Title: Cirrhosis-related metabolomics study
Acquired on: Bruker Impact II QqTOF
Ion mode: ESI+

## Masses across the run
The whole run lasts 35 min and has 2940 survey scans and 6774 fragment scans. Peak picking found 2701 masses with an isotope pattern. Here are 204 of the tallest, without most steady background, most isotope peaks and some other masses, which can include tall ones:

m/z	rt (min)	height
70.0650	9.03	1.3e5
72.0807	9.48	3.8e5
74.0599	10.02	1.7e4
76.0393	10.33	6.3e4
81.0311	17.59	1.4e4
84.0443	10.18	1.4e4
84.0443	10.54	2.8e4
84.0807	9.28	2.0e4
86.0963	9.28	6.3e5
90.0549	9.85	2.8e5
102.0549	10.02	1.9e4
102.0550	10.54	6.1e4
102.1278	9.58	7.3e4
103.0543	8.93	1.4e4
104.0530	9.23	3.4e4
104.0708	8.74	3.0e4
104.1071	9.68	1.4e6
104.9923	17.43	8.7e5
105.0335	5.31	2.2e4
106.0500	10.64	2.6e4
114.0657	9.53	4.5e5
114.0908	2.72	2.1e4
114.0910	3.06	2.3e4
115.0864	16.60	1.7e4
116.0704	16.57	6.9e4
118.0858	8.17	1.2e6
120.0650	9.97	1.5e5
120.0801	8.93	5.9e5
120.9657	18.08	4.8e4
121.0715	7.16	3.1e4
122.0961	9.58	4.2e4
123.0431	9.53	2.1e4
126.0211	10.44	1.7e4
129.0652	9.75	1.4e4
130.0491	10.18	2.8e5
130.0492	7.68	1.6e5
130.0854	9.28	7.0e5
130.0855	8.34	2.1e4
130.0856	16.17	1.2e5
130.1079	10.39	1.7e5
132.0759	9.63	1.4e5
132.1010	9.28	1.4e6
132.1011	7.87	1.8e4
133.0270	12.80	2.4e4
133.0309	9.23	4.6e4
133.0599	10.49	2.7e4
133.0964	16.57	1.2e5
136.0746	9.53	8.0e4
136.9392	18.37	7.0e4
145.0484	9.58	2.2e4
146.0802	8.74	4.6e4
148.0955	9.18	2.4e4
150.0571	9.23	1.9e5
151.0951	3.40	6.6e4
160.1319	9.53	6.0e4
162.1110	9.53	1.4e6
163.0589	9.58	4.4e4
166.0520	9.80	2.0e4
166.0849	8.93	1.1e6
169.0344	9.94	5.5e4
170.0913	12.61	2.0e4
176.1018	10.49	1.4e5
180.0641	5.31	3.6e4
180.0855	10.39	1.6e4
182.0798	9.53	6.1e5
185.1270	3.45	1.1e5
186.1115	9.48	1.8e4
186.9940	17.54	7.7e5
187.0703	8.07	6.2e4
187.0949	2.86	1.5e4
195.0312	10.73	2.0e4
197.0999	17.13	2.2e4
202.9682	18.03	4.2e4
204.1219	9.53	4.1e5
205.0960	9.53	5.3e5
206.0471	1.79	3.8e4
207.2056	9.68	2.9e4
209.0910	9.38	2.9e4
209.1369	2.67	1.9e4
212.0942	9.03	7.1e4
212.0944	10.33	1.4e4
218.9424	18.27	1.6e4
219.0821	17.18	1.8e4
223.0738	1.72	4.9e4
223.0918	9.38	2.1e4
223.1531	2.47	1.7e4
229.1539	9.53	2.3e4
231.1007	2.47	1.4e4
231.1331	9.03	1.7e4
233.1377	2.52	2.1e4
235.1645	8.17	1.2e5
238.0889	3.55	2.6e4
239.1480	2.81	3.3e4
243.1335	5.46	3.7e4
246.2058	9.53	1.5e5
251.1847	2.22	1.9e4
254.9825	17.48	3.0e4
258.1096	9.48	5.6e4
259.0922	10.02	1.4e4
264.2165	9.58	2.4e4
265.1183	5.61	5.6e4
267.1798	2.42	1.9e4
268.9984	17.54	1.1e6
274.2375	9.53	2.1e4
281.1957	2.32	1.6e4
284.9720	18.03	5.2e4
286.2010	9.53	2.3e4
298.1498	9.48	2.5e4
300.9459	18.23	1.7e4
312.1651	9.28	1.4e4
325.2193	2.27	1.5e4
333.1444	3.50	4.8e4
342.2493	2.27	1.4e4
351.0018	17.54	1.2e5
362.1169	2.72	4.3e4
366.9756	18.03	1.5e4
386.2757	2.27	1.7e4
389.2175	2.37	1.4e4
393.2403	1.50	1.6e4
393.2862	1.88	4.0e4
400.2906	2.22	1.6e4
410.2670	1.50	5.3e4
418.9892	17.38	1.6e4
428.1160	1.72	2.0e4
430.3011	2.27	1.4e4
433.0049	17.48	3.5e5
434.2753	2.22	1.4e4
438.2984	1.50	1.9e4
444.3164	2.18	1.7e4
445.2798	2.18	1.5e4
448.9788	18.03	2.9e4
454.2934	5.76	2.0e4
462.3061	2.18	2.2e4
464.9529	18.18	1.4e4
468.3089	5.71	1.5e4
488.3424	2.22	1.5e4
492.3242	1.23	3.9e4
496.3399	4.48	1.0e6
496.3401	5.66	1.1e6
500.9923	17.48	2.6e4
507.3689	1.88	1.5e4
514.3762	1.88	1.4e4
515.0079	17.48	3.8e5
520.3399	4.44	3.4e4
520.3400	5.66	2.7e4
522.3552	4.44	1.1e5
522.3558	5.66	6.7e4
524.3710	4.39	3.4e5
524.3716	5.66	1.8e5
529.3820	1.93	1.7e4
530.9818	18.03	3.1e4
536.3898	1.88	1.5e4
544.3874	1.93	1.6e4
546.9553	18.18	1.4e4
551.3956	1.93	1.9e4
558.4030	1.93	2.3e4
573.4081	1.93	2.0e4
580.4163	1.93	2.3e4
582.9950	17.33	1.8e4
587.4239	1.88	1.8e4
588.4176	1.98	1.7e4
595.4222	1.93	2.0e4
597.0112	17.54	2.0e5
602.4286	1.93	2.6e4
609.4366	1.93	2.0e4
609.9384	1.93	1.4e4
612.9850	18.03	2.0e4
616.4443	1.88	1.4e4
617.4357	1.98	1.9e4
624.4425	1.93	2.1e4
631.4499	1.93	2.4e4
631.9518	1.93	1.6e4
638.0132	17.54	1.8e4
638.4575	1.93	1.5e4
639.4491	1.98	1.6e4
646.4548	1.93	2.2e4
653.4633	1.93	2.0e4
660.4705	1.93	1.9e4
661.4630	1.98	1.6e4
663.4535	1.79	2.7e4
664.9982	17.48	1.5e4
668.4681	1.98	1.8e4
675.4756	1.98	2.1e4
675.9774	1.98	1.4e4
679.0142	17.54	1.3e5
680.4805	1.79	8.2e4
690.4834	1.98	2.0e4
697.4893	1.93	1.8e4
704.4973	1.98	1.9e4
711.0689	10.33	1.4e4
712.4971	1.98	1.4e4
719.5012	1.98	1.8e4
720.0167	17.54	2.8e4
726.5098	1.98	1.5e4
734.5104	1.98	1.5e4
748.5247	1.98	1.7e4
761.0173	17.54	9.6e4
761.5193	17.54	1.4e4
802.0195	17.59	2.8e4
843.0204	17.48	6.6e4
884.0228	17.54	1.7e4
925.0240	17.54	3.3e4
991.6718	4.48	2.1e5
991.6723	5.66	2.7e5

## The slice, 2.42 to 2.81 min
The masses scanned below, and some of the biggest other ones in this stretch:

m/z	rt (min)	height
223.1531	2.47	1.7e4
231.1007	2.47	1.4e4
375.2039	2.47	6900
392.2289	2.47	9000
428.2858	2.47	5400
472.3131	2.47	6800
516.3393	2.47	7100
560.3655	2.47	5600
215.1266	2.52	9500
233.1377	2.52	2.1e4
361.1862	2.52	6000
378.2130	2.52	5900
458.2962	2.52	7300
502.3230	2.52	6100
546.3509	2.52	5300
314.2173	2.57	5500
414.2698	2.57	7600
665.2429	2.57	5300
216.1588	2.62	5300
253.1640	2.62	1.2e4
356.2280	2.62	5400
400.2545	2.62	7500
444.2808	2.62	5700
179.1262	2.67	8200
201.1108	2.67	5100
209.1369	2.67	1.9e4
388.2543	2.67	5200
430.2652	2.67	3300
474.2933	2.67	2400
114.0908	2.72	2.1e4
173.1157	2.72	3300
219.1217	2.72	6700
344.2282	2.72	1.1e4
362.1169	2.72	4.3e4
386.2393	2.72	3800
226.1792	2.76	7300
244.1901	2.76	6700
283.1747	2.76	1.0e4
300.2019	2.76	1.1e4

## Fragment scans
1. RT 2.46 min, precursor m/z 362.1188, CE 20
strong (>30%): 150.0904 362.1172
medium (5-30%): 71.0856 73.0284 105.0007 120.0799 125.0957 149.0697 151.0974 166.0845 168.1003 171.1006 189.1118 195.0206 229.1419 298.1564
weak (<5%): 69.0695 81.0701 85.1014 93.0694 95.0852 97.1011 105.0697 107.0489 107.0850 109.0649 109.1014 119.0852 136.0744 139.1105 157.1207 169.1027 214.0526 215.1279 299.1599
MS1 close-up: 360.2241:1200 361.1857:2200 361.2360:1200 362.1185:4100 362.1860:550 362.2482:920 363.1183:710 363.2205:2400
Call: [M+H]+ of C17H19N3O4S, probably Omeprazole sulfone, COc1ccc2nc(S(=O)(=O)Cc3ncc(C)c(OC)c3C)[nH]c2c1. Likely class: Benzimidazoles.
Annotated peaks: 362.1172 C17H20N3O4S+ precursor; 298.1564 C17H20N3O2+; 214.0526 C9H12NO3S+ (*S(=O)(=O)Cc1ncc(C)c(OC)c1C); 171.1006 C9H15O3+; 168.1003 C9H14NO2+; 166.0845 C9H12NO2+; 150.0904 C9H12NO+ (*Cc1ncc(C)c(OC)c1C); 149.0697 C8H9N2O+ (*c1nc2ccc(OC)cc2[nH]1); 139.1105 C9H15O+; 136.0744 C8H10NO+ (*c1ncc(C)c(OC)c1C); 125.0957 C8H13O+; 120.0799 C8H10N+; 119.0852 C9H11+; 109.1014 C8H13+; 109.0649 C7H9O+; 107.0850 C8H11+; 107.0489 C7H7O+; 105.0697 C8H9+; 105.0007 C3H5O2S+; 97.1011 C7H13+; 95.0852 C7H11+; 93.0694 C7H9+; 85.1014 C6H13+; 81.0701 C6H9+; 73.0284 C3H5O2+; 71.0856 C5H11+; 69.0695 C5H9+
Chance of each structure for C17H19N3O4S [M+H]+: Omeprazole sulfone, COc1ccc2nc(S(=O)(=O)Cc3ncc(C)c(OC)c3C)[nH]c2c1 0.87; not listed 0.13

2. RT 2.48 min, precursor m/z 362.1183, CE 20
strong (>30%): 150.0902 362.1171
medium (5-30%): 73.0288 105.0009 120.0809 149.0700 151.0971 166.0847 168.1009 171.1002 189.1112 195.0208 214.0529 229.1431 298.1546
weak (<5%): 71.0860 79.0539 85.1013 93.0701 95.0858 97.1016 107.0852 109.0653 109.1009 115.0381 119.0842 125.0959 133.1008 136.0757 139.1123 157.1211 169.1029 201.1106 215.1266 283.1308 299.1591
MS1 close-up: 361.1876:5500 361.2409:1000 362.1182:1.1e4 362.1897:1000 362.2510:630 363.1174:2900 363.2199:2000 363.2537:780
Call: [M+H]+ of C17H19N3O4S, probably Omeprazole sulfone, COc1ccc2nc(S(=O)(=O)Cc3ncc(C)c(OC)c3C)[nH]c2c1. Likely class: Benzimidazoles.
Annotated peaks: 362.1171 C17H20N3O4S+ precursor; 298.1546 C17H20N3O2+; 214.0529 C9H12NO3S+ (*S(=O)(=O)Cc1ncc(C)c(OC)c1C); 171.1002 C9H15O3+; 168.1009 C9H14NO2+; 166.0847 C9H12NO2+; 150.0902 C9H12NO+ (*Cc1ncc(C)c(OC)c1C); 149.0700 C8H9N2O+ (*c1nc2ccc(OC)cc2[nH]1); 139.1123 C9H15O+; 136.0757 C8H10NO+ (*c1ncc(C)c(OC)c1C); 133.1008 C10H13+; 125.0959 C8H13O+; 120.0809 C8H10N+; 119.0842 C9H11+; 115.0381 C5H7O3+; 109.1009 C8H13+; 109.0653 C7H9O+; 107.0852 C8H11+; 105.0009 C3H5O2S+; 97.1016 C7H13+; 95.0858 C7H11+; 93.0701 C7H9+; 85.1013 C6H13+; 79.0539 C6H7+; 73.0288 C3H5O2+; 71.0860 C5H11+
Chance of each structure for C17H19N3O4S [M+H]+: Omeprazole sulfone, COc1ccc2nc(S(=O)(=O)Cc3ncc(C)c(OC)c3C)[nH]c2c1 0.90; not listed 0.10

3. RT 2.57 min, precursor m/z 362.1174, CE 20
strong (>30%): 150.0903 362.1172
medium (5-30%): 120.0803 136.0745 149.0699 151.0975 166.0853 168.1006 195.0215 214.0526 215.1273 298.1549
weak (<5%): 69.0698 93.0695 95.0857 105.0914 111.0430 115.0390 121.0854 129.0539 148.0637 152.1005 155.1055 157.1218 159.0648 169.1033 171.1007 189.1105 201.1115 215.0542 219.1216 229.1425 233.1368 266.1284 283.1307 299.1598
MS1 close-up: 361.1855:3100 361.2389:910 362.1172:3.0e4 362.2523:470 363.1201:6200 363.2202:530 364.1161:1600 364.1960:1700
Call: C17H19N3O4S, seen as [M+H]+; assigned to Omeprazole sulfone, COc1ccc2nc(S(=O)(=O)Cc3ncc(C)c(OC)c3C)[nH]c2c1. Likely class: Benzimidazoles.
Annotated peaks: 362.1172 C17H20N3O4S+ precursor; 298.1549 C17H20N3O2+; 214.0526 C9H12NO3S+ (*S(=O)(=O)Cc1ncc(C)c(OC)c1C); 168.1006 C9H14NO2+; 166.0853 C9H12NO2+; 150.0903 C9H12NO+ (*Cc1ncc(C)c(OC)c1C); 149.0699 C8H9N2O+ (*c1nc2ccc(OC)cc2[nH]1); 136.0745 C8H10NO+ (*c1ncc(C)c(OC)c1C); 129.0539 C6H9O3+; 120.0803 C8H10N+; 93.0695 C7H9+
Chance of each structure for C17H19N3O4S [M+H]+: Omeprazole sulfone, COc1ccc2nc(S(=O)(=O)Cc3ncc(C)c(OC)c3C)[nH]c2c1 0.93; not listed 0.07

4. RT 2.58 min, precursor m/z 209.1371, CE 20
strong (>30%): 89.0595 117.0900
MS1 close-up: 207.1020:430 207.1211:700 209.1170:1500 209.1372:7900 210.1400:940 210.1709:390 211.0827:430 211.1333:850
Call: Best ion formula, uncertain: C9H21O5+.
Annotated peaks: 117.0900 C6H13O2+; 89.0595 C4H9O2+

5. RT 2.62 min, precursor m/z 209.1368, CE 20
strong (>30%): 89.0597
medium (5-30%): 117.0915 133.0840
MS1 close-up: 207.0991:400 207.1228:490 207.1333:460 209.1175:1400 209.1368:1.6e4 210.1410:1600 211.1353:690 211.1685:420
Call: Composition C9H21O5+; not identified further.
Annotated peaks: 133.0840 C6H13O3+; 117.0915 C6H13O2+; 89.0597 C4H9O2+
Chance of each structure for C9H20O5 [M+H]+: COCCOCCOCCOCCO 0.11; not listed 0.89

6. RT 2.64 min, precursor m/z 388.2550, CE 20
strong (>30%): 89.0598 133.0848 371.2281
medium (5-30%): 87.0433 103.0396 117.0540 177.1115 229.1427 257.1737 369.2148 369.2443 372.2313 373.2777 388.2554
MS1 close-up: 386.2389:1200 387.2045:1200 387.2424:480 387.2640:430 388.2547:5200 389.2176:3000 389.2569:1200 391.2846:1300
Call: [M+NH4]+ of C16H34O9, probably Octaethylene glycol, OCCOCCOCCOCCOCCOCCOCCOCCO. Likely class: Organooxygen compounds.
Annotated peaks: 388.2554 C16H38NO9+ precursor; 371.2281 C16H35O9+; 257.1737 C14H25O4+; 177.1115 C8H17O4+ (*CCOCCOCCOCCO); 133.0848 C6H13O3+ (*CCOCCOCCO); 117.0540 C5H9O3+; 103.0396 C4H7O3+; 89.0598 C4H9O2+ (*CCOCCO); 87.0433 C4H7O2+
Chance of each structure for C16H34O9 [M+NH4]+: Octaethylene glycol, OCCOCCOCCOCCOCCOCCOCCOCCO 0.89; not listed 0.11

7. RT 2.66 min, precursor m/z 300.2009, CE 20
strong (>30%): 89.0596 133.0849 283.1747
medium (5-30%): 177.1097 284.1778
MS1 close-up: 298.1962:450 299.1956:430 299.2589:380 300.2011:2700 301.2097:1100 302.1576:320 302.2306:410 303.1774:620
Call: C12H26O7, seen as [M+NH4]+; assigned to Hexaethylene glycol, OCCOCCOCCOCCOCCOCCO. Likely class: Organooxygen compounds.
Annotated peaks: 283.1747 C12H27O7+; 133.0849 C6H13O3+ (*CCOCCOCCO); 89.0596 C4H9O2+ (*CCOCCO)
Chance of each structure for C12H26O7 [M+NH4]+: Hexaethylene glycol, OCCOCCOCCOCCOCCOCCO 0.94; not listed 0.06

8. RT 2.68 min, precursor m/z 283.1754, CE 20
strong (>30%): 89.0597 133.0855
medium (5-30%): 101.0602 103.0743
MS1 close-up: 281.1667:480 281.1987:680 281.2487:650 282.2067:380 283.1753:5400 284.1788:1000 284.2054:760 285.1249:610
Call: Comes out with scan 7, and the two masses fit one molecule, C12H26O7, as [M+NH4]+ there and [M+H]+ here. Tentatively Hexaethylene glycol, OCCOCCOCCOCCOCCOCCO (C12H26O7, [M+H]+). Likely class: Organooxygen compounds.
Annotated peaks: 133.0855 C6H13O3+; 103.0743 C5H11O2+; 101.0602 C5H9O2+; 89.0597 C4H9O2+
Chance of each structure for C12H26O7 [M+H]+: Hexaethylene glycol, OCCOCCOCCOCCOCCOCCO 0.68; not listed 0.32

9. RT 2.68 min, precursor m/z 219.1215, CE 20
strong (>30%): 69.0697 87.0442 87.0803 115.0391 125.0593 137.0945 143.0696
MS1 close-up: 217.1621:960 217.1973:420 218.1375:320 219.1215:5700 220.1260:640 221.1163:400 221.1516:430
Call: Ion C10H19O5+, likely [M+H]+ of C10H18O5; structure open.
Annotated peaks: 143.0696 C7H11O3+; 137.0945 C9H13O+; 125.0593 C7H9O2+; 115.0391 C5H7O3+; 87.0803 C5H11O+; 87.0442 C4H7O2+; 69.0697 C5H9+
Chance of each structure for C10H18O5 [M+H]+: neopentyl glycol glutarate, CC(C)(CO)COC(=O)CCCC(=O)O 0.19; 5-(5-hydroxypentoxy)-5-oxopentanoic acid, O=C(O)CCCC(=O)OCCCCCO 0.06; not listed 0.75

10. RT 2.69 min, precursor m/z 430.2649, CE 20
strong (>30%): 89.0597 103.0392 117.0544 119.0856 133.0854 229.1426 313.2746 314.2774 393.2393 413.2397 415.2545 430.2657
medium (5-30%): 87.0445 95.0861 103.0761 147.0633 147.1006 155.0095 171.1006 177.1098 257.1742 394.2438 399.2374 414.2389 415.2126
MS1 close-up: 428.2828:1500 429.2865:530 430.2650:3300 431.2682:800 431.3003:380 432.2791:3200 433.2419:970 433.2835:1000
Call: Best ion formula, uncertain: C18H40NO10+. The call may need more than this one scan.
Annotated peaks: 430.2657 C18H40NO10+ precursor; 413.2397 C18H37O10+; 394.2438 C18H36NO8+; 229.1426 C12H21O4+; 177.1098 C8H17O4+; 171.1006 C9H15O3+; 147.1006 C7H15O3+; 147.0633 C6H11O4+; 133.0854 C6H13O3+; 119.0856 C9H11+; 117.0544 C5H9O3+; 103.0761 C5H11O2+; 103.0392 C4H7O3+; 95.0861 C7H11+; 89.0597 C4H9O2+; 87.0445 C4H7O2+

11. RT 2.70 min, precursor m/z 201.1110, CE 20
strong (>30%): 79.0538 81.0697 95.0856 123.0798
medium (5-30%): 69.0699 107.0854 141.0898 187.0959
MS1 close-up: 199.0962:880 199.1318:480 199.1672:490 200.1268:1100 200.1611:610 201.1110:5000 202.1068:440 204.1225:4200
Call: Ion C10H17O4+, likely [M+H]+ of C10H16O4; structure open.
Annotated peaks: 187.0959 C9H15O4+; 141.0898 C8H13O2+; 123.0798 C8H11O+; 107.0854 C8H11+; 95.0856 C7H11+; 81.0697 C6H9+; 79.0538 C6H7+; 69.0699 C5H9+

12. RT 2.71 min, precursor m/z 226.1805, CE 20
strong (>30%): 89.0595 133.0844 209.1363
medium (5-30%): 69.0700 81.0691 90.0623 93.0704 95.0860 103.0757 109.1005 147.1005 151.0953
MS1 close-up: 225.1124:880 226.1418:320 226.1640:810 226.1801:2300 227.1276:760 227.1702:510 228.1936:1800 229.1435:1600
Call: Best ion formula, uncertain: C13H24NO2+.
Annotated peaks: 109.1005 C8H13+; 103.0757 C5H11O2+; 95.0860 C7H11+; 93.0704 C7H9+; 81.0691 C6H9+; 69.0700 C5H9+

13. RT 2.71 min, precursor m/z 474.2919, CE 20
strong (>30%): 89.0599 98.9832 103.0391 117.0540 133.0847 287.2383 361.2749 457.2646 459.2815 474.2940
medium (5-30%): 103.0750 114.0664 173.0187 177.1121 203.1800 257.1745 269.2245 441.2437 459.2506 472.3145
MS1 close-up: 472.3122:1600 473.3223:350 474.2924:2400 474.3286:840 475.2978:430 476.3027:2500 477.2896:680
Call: Best ion formula, uncertain: C20H44NO11+. The call may need more than this one scan.
Annotated peaks: 474.2940 C20H44NO11+ precursor; 457.2646 C20H41O11+; 257.1745 C14H25O4+; 203.1800 C15H23+; 177.1121 C8H17O4+; 133.0847 C6H13O3+; 117.0540 C5H9O3+; 103.0750 C5H11O2+; 103.0391 C4H7O3+; 89.0599 C4H9O2+
Chance of each structure for C20H40O11 [M+NH4]+: CCOC(=O)COCCOCCOCCOCCOCCOCCOCCOCCO (in silico) 0.11; not listed 0.89

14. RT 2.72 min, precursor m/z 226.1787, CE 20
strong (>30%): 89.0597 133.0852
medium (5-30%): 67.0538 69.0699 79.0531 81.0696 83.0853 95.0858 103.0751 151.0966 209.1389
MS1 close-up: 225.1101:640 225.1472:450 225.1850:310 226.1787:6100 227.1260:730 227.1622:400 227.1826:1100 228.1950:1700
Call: Best ion formula, uncertain: C13H24NO2+.
Annotated peaks: 103.0751 C5H11O2+; 95.0858 C7H11+; 83.0853 C6H11+; 81.0696 C6H9+; 79.0531 C6H7+; 69.0699 C5H9+; 67.0538 C5H7+

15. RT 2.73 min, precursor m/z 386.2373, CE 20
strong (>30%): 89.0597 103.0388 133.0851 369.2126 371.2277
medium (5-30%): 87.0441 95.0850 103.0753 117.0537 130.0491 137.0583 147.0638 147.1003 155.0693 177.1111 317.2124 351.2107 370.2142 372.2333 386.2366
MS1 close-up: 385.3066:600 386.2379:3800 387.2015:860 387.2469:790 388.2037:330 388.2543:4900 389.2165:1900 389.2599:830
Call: Best ion formula, uncertain: C16H36NO9+. The call may need more than this one scan.
Annotated peaks: 386.2366 C16H36NO9+ precursor; 369.2126 C16H33O9+; 177.1111 C8H17O4+; 155.0693 C8H11O3+; 147.1003 C7H15O3+; 147.0638 C6H11O4+; 137.0583 C8H9O2+; 133.0851 C6H13O3+; 117.0537 C5H9O3+; 103.0753 C5H11O2+; 103.0388 C4H7O3+; 95.0850 C7H11+; 89.0597 C4H9O2+; 87.0441 C4H7O2+

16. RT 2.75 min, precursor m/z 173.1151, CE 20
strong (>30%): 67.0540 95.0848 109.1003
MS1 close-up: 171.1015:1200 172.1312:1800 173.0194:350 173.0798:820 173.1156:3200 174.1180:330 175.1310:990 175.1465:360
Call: Best ion formula, uncertain: C9H17O3+.
Annotated peaks: 109.1003 C8H13+; 95.0848 C7H11+; 67.0540 C5H7+
Chance of each structure for C9H16O3 [M+H]+: Hexacyclonate, O=C(O)CC1(CO)CCCCC1 0.39; not listed 0.61

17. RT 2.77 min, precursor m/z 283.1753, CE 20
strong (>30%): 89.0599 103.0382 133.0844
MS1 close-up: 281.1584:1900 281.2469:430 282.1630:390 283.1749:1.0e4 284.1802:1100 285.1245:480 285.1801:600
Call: Comes out with scan 7, and together they fit one molecule, C12H26O7, as [M+NH4]+ there and [M+H]+ here. So this ion is probably C12H27O7+.
Annotated peaks: 133.0844 C6H13O3+; 103.0382 C4H7O3+; 89.0599 C4H9O2+
Chance of each structure for C12H26O7 [M+H]+: Hexaethylene glycol, OCCOCCOCCOCCOCCOCCO 0.44; not listed 0.56

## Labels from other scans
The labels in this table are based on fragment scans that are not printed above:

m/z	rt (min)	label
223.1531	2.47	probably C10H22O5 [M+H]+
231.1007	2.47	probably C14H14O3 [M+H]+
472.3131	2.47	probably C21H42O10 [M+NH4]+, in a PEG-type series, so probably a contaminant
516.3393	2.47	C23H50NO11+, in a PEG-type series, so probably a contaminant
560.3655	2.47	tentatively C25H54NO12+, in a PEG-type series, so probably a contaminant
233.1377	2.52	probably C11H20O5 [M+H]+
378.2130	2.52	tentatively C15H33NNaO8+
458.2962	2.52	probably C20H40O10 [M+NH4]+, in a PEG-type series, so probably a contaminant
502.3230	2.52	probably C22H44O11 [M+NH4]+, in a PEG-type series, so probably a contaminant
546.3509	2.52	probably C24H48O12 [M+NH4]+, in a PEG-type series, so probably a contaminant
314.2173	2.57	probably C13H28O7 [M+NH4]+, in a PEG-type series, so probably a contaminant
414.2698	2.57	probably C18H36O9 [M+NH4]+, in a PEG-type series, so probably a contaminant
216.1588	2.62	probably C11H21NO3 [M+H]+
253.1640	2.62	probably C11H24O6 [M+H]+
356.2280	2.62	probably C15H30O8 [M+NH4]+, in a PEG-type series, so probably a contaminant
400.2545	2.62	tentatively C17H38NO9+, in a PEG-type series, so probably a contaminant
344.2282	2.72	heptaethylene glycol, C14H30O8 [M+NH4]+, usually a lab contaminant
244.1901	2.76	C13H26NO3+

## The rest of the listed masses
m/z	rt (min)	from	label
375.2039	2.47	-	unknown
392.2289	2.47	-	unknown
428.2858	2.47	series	likely an ethoxylated polymer, one of a series 44.026 Da apart in neutral mass
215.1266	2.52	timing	probably [M+H-H2O]+ of the molecule that gives 233.1377 (C11H20O5)
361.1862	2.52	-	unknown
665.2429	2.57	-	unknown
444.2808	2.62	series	likely an ethoxylated polymer, one of a series 44.026 Da apart in neutral mass
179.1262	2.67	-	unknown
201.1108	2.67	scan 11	probably C10H16O4 [M+H]+
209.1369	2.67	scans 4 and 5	tentatively C9H21O5+
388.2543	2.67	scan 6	likely Octaethylene glycol, C16H34O9 [M+NH4]+, usually a lab contaminant
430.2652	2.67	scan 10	tentatively C18H40NO10+, in a PEG-type series, so probably a contaminant
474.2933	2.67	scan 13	tentatively C20H44NO11+, in a PEG-type series, so probably a contaminant
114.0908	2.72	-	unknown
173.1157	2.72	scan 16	tentatively C9H17O3+
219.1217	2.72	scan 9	probably C10H18O5 [M+H]+
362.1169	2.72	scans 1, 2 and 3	likely Omeprazole sulfone, C17H19N3O4S [M+H]+
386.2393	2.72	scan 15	tentatively C16H36NO9+, in a PEG-type series, so probably a contaminant
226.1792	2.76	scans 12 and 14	tentatively C13H24NO2+
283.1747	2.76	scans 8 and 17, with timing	probably [M+H]+ of the molecule that gives 300.2019 (Hexaethylene glycol), usually a lab contaminant
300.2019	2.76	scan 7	Hexaethylene glycol, C12H26O7 [M+NH4]+, usually a lab contaminant

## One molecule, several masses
- At 2.52 min, 2 masses probably come from one molecule, C11H20O5: 233.1377 [M+H]+ and 215.1266 [M+H-H2O]+.
- At 2.76 min, 2 masses probably come from one molecule, Hexaethylene glycol (C12H26O7), usually a lab contaminant: 300.2019 [M+NH4]+ and 283.1747 [M+H]+.